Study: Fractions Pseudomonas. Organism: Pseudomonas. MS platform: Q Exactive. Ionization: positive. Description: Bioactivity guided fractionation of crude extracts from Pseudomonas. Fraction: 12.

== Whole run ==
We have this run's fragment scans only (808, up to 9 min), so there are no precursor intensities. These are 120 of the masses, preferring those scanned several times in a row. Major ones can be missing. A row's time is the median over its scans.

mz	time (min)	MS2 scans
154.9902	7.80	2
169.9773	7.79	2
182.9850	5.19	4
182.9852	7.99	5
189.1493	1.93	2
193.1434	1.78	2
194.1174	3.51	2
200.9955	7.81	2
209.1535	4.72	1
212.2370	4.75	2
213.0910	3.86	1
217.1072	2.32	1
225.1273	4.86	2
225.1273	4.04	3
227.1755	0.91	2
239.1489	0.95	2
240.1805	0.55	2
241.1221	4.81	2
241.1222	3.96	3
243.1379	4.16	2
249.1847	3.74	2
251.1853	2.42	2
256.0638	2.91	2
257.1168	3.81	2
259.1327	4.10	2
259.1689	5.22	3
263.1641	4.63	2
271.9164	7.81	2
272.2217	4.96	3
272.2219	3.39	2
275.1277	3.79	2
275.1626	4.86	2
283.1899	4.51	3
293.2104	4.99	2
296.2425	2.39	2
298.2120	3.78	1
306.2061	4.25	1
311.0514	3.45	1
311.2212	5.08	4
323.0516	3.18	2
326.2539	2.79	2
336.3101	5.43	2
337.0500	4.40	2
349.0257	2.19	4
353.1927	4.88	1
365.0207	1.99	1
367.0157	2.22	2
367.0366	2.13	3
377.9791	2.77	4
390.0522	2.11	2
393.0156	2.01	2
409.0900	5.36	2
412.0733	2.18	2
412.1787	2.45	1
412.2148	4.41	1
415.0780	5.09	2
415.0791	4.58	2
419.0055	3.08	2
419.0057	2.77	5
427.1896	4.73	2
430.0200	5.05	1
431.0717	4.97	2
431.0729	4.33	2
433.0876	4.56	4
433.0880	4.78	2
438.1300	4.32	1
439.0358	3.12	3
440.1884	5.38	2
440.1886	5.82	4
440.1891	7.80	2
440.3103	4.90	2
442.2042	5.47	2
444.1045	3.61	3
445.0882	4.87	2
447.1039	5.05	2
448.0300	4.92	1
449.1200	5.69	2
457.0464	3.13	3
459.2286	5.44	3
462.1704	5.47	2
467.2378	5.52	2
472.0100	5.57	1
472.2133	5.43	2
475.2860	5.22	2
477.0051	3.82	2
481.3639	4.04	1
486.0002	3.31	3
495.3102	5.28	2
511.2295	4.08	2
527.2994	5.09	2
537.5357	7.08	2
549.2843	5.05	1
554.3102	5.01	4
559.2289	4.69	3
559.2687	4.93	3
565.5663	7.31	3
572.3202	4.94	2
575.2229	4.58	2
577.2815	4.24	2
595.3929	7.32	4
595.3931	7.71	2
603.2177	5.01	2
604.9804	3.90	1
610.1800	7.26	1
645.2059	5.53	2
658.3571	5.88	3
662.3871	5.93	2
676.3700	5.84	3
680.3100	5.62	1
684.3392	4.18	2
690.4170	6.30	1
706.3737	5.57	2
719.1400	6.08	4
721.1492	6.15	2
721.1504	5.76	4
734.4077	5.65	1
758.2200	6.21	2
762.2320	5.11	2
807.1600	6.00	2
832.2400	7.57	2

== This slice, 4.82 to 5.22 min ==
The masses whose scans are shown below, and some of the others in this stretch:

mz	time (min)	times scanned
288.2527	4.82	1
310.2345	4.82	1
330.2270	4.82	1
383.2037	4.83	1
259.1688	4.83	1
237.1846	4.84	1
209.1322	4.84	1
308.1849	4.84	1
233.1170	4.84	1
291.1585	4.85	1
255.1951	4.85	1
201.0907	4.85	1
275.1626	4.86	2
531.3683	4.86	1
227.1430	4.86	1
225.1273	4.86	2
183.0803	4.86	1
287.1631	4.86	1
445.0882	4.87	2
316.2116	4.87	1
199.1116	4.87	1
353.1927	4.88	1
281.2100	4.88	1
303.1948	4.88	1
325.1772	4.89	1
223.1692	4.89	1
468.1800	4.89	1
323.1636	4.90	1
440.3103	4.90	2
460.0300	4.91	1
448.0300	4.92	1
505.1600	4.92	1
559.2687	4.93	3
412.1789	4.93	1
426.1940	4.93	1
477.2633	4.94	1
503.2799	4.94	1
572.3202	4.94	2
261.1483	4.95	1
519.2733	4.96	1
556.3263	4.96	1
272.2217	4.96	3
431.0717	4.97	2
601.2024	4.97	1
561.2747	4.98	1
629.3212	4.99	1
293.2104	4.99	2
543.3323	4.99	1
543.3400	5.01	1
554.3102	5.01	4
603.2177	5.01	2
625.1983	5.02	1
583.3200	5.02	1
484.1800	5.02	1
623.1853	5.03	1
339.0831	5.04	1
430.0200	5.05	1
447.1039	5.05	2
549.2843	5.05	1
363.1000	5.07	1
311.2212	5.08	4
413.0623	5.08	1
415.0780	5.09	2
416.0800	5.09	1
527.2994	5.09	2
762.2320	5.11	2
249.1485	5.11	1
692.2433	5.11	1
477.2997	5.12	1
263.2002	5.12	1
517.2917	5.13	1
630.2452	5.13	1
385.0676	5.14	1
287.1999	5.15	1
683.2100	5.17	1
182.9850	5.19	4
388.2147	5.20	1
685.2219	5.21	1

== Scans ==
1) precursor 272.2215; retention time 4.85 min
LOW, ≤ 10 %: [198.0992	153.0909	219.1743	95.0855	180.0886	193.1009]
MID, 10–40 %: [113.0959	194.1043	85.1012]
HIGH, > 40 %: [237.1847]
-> Likely formula C15H26O3 ([M+NH4]+, ion C15H30NO3+).
Peak formulas, by exact mass: 237.1847 C15H25O2+; 219.1743 C15H23O+; 113.0959 C7H13O+; 85.1012 C6H13+

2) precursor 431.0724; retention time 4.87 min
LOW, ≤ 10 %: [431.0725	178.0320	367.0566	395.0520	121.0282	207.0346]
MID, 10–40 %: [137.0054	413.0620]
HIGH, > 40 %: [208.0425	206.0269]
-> Likely formula C20H18N2O5S2 ([M+H]+, ion C20H19N2O5S2+).
Peak formulas, by exact mass: 431.0725 C20H19N2O5S2+ (precursor); 413.0620 C20H17N2O4S2+; 395.0520 C20H15N2O3S2+; 367.0566 C19H15N2O2S2+; 208.0425 C10H10NO2S+; 206.0269 C10H8NO2S+; 178.0320 C9H8NOS+; 137.0054 C7H5OS+

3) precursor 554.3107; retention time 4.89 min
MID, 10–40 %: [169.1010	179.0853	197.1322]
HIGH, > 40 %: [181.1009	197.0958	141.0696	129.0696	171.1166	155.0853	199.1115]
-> Likely formula C32H40O7 ([M+NH4]+, ion C32H44NO7+).
Peak formulas, by exact mass: 199.1115 C14H15O+; 197.1322 C15H17+; 197.0958 C14H13O+; 181.1009 C14H13+; 179.0853 C14H11+; 171.1166 C13H15+; 169.1010 C13H13+; 155.0853 C12H11+; 141.0696 C11H9+; 129.0696 C10H9+

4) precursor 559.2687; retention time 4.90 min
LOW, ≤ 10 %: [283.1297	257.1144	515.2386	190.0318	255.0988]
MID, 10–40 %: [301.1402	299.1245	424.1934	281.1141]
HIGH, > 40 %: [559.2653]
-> Likely formula C32H40O7 ([M+Na]+, ion C32H40NaO7+).
Peak formulas, by exact mass: 559.2653 C32H40NaO7+ (precursor); 515.2386 C30H36NaO6+; 301.1402 C16H22NaO4+; 299.1245 C16H20NaO4+; 283.1297 C16H20NaO3+; 281.1141 C16H18NaO3+; 257.1144 C14H18NaO3+; 255.0988 C14H16NaO3+

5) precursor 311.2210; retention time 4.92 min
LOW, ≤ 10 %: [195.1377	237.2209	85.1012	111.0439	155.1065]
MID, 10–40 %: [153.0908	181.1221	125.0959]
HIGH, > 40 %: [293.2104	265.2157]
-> Ion formula C18H31O4+; adduct and structure open.
Peak formulas, by exact mass: 293.2104 C18H29O3+; 265.2157 C17H29O2+; 237.2209 C16H29O+; 195.1377 C12H19O2+; 181.1221 C11H17O2+; 153.0908 C9H13O2+; 125.0959 C8H13O+; 111.0439 C6H7O2+; 85.1012 C6H13+

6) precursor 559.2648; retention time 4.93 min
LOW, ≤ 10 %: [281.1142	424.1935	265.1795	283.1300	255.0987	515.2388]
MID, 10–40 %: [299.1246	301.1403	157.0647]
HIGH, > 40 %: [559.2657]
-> Likely formula C32H40O7 ([M+Na]+, ion C32H40NaO7+).
Peak formulas, by exact mass: 559.2657 C32H40NaO7+ (precursor); 515.2388 C30H36NaO6+; 301.1403 C16H22NaO4+; 299.1246 C16H20NaO4+; 283.1300 C16H20NaO3+; 281.1142 C16H18NaO3+; 265.1795 C16H25O3+; 255.0987 C14H16NaO3+; 157.0647 C11H9O+

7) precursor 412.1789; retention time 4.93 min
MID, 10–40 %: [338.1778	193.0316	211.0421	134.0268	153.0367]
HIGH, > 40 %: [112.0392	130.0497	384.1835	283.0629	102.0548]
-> Ion formula C20H30NO6S+; adduct and structure open.
Peak formulas, by exact mass: 384.1835 C19H30NO5S+; 338.1778 C18H28NO3S+; 283.0629 C13H15O5S+; 211.0421 C10H11O3S+; 193.0316 C10H9O2S+; 153.0367 C8H9OS+; 134.0268 C4H8NO2S+; 130.0497 C5H8NO3+; 112.0392 C5H6NO2+; 102.0548 C4H8NO2+

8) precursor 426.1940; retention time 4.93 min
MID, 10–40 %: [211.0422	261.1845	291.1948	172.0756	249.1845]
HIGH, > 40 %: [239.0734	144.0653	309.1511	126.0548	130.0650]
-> Likely formula C21H31NO6S ([M+H]+, ion C21H32NO6S+).
Peak formulas, by exact mass: 309.1511 C17H25O3S+; 291.1948 C18H27O3+; 261.1845 C17H25O2+; 249.1845 C16H25O2+; 239.0734 C12H15O3S+; 211.0422 C10H11O3S+; 172.0756 C11H10NO+; 144.0653 C6H10NO3+; 130.0650 C9H8N+; 126.0548 C6H8NO2+

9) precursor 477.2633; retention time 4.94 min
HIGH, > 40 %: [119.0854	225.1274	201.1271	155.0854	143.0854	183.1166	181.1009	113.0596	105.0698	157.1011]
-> Candidate ion formulas, none certain: C30H37O5+, score 0.77; C23H42O8P+, score 0.21. If C30H37O5+: peaks explained: 225.1274 C16H17O+, 201.1271 C14H17O+, 183.1166 C14H15+, 181.1009 C14H13+, 157.1011 C12H13+, 155.0854 C12H11+, 143.0854 C11H11+, 119.0854 C9H11+, 113.0596 C6H9O2+, 105.0698 C8H9+.

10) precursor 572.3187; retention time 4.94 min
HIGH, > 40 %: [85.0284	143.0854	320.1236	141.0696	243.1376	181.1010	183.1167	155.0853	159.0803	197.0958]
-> Likely formula C32H42O8 ([M+NH4]+, ion C32H46NO8+).
Peak formulas, by exact mass: 320.1236 C17H20O6+•; 243.1376 C16H19O2+; 197.0958 C14H13O+; 183.1167 C14H15+; 181.1010 C14H13+; 159.0803 C11H11O+; 155.0853 C12H11+; 143.0854 C11H11+; 141.0696 C11H9+; 85.0284 C4H5O2+

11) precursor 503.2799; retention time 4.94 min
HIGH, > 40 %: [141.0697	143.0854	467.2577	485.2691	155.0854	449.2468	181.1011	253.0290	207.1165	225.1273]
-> Best ion formula, uncertain: C32H39O5+.
Peak formulas, by exact mass: 485.2691 C32H37O4+; 467.2577 C32H35O3+; 449.2468 C32H33O2+; 225.1273 C16H17O+; 207.1165 C16H15+; 181.1011 C14H13+; 155.0854 C12H11+; 143.0854 C11H11+; 141.0697 C11H9+

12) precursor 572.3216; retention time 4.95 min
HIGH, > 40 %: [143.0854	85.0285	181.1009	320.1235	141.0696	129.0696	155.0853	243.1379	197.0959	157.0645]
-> Likely formula C32H42O8 ([M+NH4]+, ion C32H46NO8+).
Peak formulas, by exact mass: 320.1235 C17H20O6+•; 243.1379 C16H19O2+; 197.0959 C14H13O+; 181.1009 C14H13+; 157.0645 C11H9O+; 155.0853 C12H11+; 143.0854 C11H11+; 141.0696 C11H9+; 129.0696 C10H9+; 85.0285 C4H5O2+

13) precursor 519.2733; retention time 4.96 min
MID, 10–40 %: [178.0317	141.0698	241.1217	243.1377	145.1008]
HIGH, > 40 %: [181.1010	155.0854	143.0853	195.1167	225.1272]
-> Appears at about the same time as scan 10, and together they fit one molecule, C32H42O8, as [M+NH4]+ there and [M+H-2H2O]+ here. Without that clue: Candidate ion formulas, none certain: C32H39O6+, score 0.73. If C32H39O6+: assigned ions: 243.1377 C16H19O2+, 241.1217 C16H17O2+, 225.1272 C16H17O+, 195.1167 C15H15+, 181.1010 C14H13+, 155.0854 C12H11+, 145.1008 C11H13+, 143.0853 C11H11+, 141.0698 C11H9+.

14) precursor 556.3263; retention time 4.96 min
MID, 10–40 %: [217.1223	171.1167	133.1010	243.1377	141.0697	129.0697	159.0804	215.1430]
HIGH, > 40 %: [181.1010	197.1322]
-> Likely formula C32H42O7 ([M+NH4]+, ion C32H46NO7+).
Peak formulas, by exact mass: 243.1377 C16H19O2+; 217.1223 C14H17O2+; 215.1430 C15H19O+; 197.1322 C15H17+; 181.1010 C14H13+; 171.1167 C13H15+; 159.0804 C11H11O+; 141.0697 C11H9+; 133.1010 C10H13+; 129.0697 C10H9+

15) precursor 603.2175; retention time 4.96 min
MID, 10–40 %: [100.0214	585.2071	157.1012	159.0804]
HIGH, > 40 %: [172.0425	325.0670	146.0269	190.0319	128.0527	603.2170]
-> Mass differences fit H2O to 585.2071. By mass alone: 157.1012 C12H13+.

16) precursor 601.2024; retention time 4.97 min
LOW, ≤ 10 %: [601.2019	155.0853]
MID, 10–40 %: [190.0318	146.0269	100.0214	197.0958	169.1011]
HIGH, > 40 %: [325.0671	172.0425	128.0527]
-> Best ion formula, uncertain: C30H37N2O7S2+.
Peak formulas, by exact mass: 601.2019 C30H37N2O7S2+ (precursor); 190.0318 C10H8NOS+; 172.0425 C7H10NO2S+; 169.1011 C13H13+; 155.0853 C12H11+; 146.0269 C5H8NO2S+; 128.0527 C6H10NS+; 100.0214 C4H6NS+

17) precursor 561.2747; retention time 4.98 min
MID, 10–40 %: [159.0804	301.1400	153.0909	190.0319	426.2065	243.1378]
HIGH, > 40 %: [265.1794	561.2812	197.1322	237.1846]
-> No confident match or formula.

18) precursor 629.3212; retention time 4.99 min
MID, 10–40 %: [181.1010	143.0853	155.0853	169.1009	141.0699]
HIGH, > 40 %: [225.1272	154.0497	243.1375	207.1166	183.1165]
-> By mass alone: 169.1009 C13H13+, 155.0853 C12H11+, 143.0853 C11H11+, 141.0699 C11H9+.

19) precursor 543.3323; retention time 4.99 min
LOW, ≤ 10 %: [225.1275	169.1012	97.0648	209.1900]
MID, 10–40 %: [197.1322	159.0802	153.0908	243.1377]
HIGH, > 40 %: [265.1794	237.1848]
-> Best ion formula, uncertain: C32H47O7+.
Peak formulas, by exact mass: 265.1794 C16H25O3+; 243.1377 C16H19O2+; 237.1848 C15H25O2+; 225.1275 C16H17O+; 209.1900 C14H25O+; 197.1322 C15H17+; 169.1012 C13H13+; 159.0802 C11H11O+; 153.0908 C9H13O2+; 97.0648 C6H9O+

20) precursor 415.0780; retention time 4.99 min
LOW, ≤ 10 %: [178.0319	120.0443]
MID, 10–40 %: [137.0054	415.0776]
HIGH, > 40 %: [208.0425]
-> Best ion formula, uncertain: C20H19N2O4S2+.
Peak formulas, by exact mass: 415.0776 C20H19N2O4S2+ (precursor); 208.0425 C10H10NO2S+; 178.0319 C9H8NOS+; 137.0054 C7H5OS+; 120.0443 C7H6NO+

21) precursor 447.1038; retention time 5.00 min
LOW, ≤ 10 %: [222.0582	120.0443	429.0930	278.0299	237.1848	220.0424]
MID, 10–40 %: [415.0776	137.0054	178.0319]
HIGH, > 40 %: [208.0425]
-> Likely formula C21H22N2O5S2 ([M+H]+, ion C21H23N2O5S2+).
Peak formulas, by exact mass: 429.0930 C21H21N2O4S2+; 415.0776 C20H19N2O4S2+; 278.0299 C13H12NO2S2+; 222.0582 C11H12NO2S+; 208.0425 C10H10NO2S+; 178.0319 C9H8NOS+; 137.0054 C7H5OS+; 120.0443 C7H6NO+

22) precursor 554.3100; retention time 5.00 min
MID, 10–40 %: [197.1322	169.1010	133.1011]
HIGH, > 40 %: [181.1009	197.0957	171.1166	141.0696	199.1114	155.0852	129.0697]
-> Likely formula C32H40O7 ([M+NH4]+, ion C32H44NO7+).
Peak formulas, by exact mass: 199.1114 C14H15O+; 197.1322 C15H17+; 197.0957 C14H13O+; 181.1009 C14H13+; 171.1166 C13H15+; 169.1010 C13H13+; 155.0852 C12H11+; 141.0696 C11H9+; 133.1011 C10H13+; 129.0697 C10H9+

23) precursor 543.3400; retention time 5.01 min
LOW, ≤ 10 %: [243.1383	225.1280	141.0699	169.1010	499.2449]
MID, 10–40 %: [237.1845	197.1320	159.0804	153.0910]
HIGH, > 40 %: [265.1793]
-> By mass alone: 169.1010 C13H13+, 141.0699 C11H9+. Candidate ion formulas, none certain: C25H51O12+, score 0.08.

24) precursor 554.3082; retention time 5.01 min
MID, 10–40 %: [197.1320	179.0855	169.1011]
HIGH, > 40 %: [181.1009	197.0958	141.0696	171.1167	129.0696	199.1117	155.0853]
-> Likely formula C32H40O7 ([M+NH4]+, ion C32H44NO7+).
Peak formulas, by exact mass: 199.1117 C14H15O+; 197.1320 C15H17+; 197.0958 C14H13O+; 181.1009 C14H13+; 179.0855 C14H11+; 171.1167 C13H15+; 169.1011 C13H13+; 155.0853 C12H11+; 141.0696 C11H9+; 129.0696 C10H9+

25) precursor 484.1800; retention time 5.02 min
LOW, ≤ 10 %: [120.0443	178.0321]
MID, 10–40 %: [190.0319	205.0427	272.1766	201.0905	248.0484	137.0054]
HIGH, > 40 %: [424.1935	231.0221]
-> Best ion formula, uncertain: C26H30NO6S+. A better scan would help confirm this.
Peak formulas, by exact mass: 272.1766 C18H24O2+•; 201.0905 C13H13O2+; 190.0319 C10H8NOS+; 178.0321 C9H8NOS+; 137.0054 C7H5OS+; 120.0443 C7H6NO+

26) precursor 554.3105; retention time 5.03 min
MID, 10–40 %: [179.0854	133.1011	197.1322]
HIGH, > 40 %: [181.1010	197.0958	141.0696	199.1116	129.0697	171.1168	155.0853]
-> Likely formula C32H40O7 ([M+NH4]+, ion C32H44NO7+).
Peak formulas, by exact mass: 199.1116 C14H15O+; 197.1322 C15H17+; 197.0958 C14H13O+; 181.1010 C14H13+; 179.0854 C14H11+; 171.1168 C13H15+; 155.0853 C12H11+; 141.0696 C11H9+; 133.1011 C10H13+; 129.0697 C10H9+

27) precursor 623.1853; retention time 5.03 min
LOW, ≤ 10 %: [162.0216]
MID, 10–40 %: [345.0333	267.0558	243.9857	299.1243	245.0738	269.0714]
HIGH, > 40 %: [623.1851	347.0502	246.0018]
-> Candidate ion formulas, none certain: C29H32N2NaO12+, score 0.09.

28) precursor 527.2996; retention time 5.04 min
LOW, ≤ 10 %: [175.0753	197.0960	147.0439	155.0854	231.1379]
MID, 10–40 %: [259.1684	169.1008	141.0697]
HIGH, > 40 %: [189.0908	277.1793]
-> Best ion formula, uncertain: C31H43O7+.
Peak formulas, by exact mass: 277.1793 C17H25O3+; 259.1684 C17H23O2+; 231.1379 C15H19O2+; 197.0960 C14H13O+; 189.0908 C12H13O2+; 175.0753 C11H11O2+; 169.1008 C13H13+; 155.0854 C12H11+; 147.0439 C9H7O2+; 141.0697 C11H9+

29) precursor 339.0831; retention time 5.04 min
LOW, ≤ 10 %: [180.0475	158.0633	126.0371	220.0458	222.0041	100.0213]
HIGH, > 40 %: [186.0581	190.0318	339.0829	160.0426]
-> C15H18N2O3S2, [M+H]+: Pyochelin Methyl Ester or an isomer (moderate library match). COC(=O)C1CSC(C2CSC(c3ccccc3O)=N2)N1C.
Peak formulas, by exact mass: 339.0829 C15H19N2O3S2+ (precursor); 222.0041 C10H8NOS2+; 190.0318 C10H8NOS+; 186.0581 C8H12NO2S+; 180.0475 C9H10NOS+; 160.0426 C6H10NO2S+; 158.0633 C7H12NOS+; 126.0371 C6H8NS+; 100.0213 C4H6NS+

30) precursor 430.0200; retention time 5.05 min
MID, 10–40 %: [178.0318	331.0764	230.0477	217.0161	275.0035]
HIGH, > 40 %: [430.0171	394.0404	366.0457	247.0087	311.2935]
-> Candidate ion formulas, none certain: C20H14Cl2N3O2S+, score 0.08.

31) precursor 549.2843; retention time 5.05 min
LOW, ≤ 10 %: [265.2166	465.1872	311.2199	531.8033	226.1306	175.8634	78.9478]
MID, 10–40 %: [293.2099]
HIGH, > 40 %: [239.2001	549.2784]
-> Best ion formula, uncertain: C31H42NaO7+. Another ion of the same compound would help confirm this.
Peak formulas, by exact mass: 549.2784 C31H42NaO7+ (precursor); 465.1872 C25H30NaO7+; 265.2166 C17H29O2+; 239.2001 C15H27O2+

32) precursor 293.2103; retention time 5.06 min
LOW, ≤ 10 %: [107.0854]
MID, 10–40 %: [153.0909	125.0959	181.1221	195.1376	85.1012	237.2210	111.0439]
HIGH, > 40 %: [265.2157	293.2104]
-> Ion formula C18H29O3+; adduct and structure open.
Peak formulas, by exact mass: 293.2104 C18H29O3+ (precursor); 265.2157 C17H29O2+; 237.2210 C16H29O+; 195.1376 C12H19O2+; 181.1221 C11H17O2+; 153.0909 C9H13O2+; 125.0959 C8H13O+; 111.0439 C6H7O2+; 107.0854 C8H11+; 85.1012 C6H13+

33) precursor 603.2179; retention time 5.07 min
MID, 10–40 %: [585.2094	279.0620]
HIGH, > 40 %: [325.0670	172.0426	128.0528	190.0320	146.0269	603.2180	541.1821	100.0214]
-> Unknown.

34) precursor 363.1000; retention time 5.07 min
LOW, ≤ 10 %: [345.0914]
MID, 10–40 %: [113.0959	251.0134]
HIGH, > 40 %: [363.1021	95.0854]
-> By mass alone: 113.0959 C7H13O+, 95.0854 C7H11+. Candidate ion formulas, none certain: C25H15O3+, score 0.32; C20H16ClN4O+, score 0.12.

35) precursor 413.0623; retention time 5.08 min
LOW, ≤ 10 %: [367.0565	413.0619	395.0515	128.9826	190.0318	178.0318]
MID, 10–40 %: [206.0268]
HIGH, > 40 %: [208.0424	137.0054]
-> Likely iron adduct ion: FeC12H23NO11+.

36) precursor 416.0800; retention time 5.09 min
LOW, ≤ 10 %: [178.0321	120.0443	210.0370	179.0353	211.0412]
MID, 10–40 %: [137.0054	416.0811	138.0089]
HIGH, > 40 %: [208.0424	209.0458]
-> Likely formula C20H18N2O4S2 ([M+H]+, ion C20H19N2O4S2+). The selected precursor is its M+1 isotope peak.

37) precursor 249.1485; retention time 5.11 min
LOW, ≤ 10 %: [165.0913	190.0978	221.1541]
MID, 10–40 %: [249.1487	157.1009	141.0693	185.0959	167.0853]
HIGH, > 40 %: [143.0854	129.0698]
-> Ion formula C15H21O3+; adduct and structure open.
Peak formulas, by exact mass: 249.1487 C15H21O3+ (precursor); 221.1541 C14H21O2+; 185.0959 C13H13O+; 167.0853 C13H11+; 165.0913 C10H13O2+; 157.1009 C12H13+; 143.0854 C11H11+; 129.0698 C10H9+

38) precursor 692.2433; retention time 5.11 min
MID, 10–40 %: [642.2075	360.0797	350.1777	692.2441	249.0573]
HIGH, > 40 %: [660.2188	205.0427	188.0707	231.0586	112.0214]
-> Mass differences fit CH4O to 660.2188.

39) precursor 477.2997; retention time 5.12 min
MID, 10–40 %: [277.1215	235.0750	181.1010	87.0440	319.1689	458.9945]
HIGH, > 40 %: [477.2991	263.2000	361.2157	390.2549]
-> Best ion formula, uncertain: C31H41O4+.
Peak formulas, by exact mass: 477.2991 C31H41O4+ (precursor); 390.2549 C27H34O2+•; 361.2157 C25H29O2+; 319.1689 C22H23O2+; 277.1215 C19H17O2+; 263.2000 C17H27O2+; 235.0750 C16H11O2+; 181.1010 C14H13+; 87.0440 C4H7O2+

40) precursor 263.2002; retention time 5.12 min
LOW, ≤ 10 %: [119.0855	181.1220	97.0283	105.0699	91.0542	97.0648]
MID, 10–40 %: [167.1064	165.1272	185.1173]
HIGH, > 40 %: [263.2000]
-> Ion formula C17H27O2+; adduct and structure open.
Peak formulas, by exact mass: 263.2000 C17H27O2+ (precursor); 181.1220 C11H17O2+; 167.1064 C10H15O2+; 165.1272 C11H17O+; 119.0855 C9H11+; 105.0699 C8H9+; 97.0648 C6H9O+; 97.0283 C5H5O2+; 91.0542 C7H7+

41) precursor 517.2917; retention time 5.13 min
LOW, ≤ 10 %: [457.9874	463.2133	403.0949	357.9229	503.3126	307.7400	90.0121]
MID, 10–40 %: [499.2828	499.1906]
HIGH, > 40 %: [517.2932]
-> Best ion formula, uncertain: C31H42NaO5+. Another ion of the same compound would help confirm this.

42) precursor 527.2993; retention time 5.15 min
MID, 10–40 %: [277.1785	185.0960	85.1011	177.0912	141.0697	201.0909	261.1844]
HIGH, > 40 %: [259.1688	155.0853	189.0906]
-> Best ion formula, uncertain: C31H43O7+.
Peak formulas, by exact mass: 277.1785 C17H25O3+; 261.1844 C17H25O2+; 259.1688 C17H23O2+; 201.0909 C13H13O2+; 189.0906 C12H13O2+; 185.0960 C13H13O+; 177.0912 C11H13O2+; 155.0853 C12H11+; 141.0697 C11H9+; 85.1011 C6H13+

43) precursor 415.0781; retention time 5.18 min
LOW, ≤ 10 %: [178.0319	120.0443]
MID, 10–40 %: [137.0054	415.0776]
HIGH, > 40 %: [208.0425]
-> Best ion formula, uncertain: C20H19N2O4S2+.
Peak formulas, by exact mass: 415.0776 C20H19N2O4S2+ (precursor); 208.0425 C10H10NO2S+; 178.0319 C9H8NOS+; 137.0054 C7H5OS+; 120.0443 C7H6NO+

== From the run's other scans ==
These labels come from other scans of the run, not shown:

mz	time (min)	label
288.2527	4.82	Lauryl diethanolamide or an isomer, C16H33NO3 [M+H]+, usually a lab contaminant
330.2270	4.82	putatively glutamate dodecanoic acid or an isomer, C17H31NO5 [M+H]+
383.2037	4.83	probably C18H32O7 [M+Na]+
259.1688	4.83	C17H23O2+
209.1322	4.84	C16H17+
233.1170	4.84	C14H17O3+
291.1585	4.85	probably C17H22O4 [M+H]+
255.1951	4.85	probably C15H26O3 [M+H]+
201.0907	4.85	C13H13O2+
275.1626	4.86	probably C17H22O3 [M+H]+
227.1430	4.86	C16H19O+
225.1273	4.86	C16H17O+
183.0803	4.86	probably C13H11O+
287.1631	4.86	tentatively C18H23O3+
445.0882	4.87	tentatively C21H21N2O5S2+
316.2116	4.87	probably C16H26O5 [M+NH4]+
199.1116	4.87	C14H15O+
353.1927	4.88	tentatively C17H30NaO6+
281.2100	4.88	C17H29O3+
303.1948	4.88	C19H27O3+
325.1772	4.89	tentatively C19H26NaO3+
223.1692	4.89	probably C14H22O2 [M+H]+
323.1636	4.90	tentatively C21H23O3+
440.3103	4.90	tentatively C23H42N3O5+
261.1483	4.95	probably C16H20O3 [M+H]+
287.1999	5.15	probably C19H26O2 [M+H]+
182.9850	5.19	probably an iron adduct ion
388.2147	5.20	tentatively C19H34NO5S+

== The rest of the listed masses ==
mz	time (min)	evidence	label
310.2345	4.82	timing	probably [M+Na]+ of the molecule that gives 288.2527 (Lauryl diethanolamide or an isomer), usually a lab contaminant
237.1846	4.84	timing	probably [M+H-H2O]+ of the molecule that gives 255.1951 (C15H26O3)
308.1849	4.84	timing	probably [M+NH4]+ of the molecule that gives 291.1585 (C17H22O4)
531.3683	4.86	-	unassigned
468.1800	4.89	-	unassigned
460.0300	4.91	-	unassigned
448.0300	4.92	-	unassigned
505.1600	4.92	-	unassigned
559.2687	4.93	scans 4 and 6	probably C32H40O7 [M+Na]+
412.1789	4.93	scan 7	C20H30NO6S+
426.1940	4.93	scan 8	probably C21H31NO6S [M+H]+
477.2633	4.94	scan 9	unassigned
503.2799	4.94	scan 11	tentatively C32H39O5+
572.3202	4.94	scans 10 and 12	probably C32H42O8 [M+NH4]+
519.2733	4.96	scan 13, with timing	probably [M+H-2H2O]+ of the molecule that gives 572.3202 (C32H42O8)
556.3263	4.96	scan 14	probably C32H42O7 [M+NH4]+
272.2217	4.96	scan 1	probably C15H26O3 [M+NH4]+
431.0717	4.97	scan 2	probably C20H18N2O5S2 [M+H]+
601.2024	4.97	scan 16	tentatively C30H37N2O7S2+
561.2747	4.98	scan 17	unassigned
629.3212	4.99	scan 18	unassigned
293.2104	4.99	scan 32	C18H29O3+
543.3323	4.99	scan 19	tentatively C32H47O7+
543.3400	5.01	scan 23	unassigned
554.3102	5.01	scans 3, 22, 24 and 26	probably C32H40O7 [M+NH4]+
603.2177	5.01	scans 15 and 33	unassigned
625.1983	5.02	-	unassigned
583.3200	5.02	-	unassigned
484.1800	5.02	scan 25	tentatively C26H30NO6S+
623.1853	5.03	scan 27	unassigned
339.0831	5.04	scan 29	tentatively Pyochelin Methyl Ester or an isomer, C15H18N2O3S2 [M+H]+
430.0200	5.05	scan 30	unassigned
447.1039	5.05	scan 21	probably C21H22N2O5S2 [M+H]+
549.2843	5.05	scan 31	tentatively C31H42NaO7+
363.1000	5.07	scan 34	unassigned
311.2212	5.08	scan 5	C18H31O4+
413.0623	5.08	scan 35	probably an iron adduct ion
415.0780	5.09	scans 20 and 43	tentatively C20H19N2O4S2+
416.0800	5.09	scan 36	perhaps an isotope peak of C20H19N2O4S2+
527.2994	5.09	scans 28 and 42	tentatively C31H43O7+
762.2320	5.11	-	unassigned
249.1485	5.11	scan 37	C15H21O3+
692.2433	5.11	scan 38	unassigned
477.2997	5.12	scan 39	tentatively C31H41O4+
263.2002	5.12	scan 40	C17H27O2+
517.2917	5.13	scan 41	tentatively C31H42NaO5+
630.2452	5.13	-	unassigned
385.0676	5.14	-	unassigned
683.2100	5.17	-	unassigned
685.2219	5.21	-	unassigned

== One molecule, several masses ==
- At 4.82 min, 2 masses probably come from one molecule, Lauryl diethanolamide or an isomer (C16H33NO3), usually a lab contaminant: 288.2527 [M+H]+ and 310.2345 [M+Na]+.
- At 4.85 min, 2 masses probably come from one molecule, C17H22O4: 291.1585 [M+H]+ and 308.1849 [M+NH4]+.
- At 4.85 min, 2 masses probably come from one molecule, C15H26O3: 255.1951 [M+H]+ and 237.1846 [M+H-H2O]+.
- At 4.94 min, 2 masses probably come from one molecule, C32H42O8: 572.3202 [M+NH4]+ and 519.2733 [M+H-2H2O]+.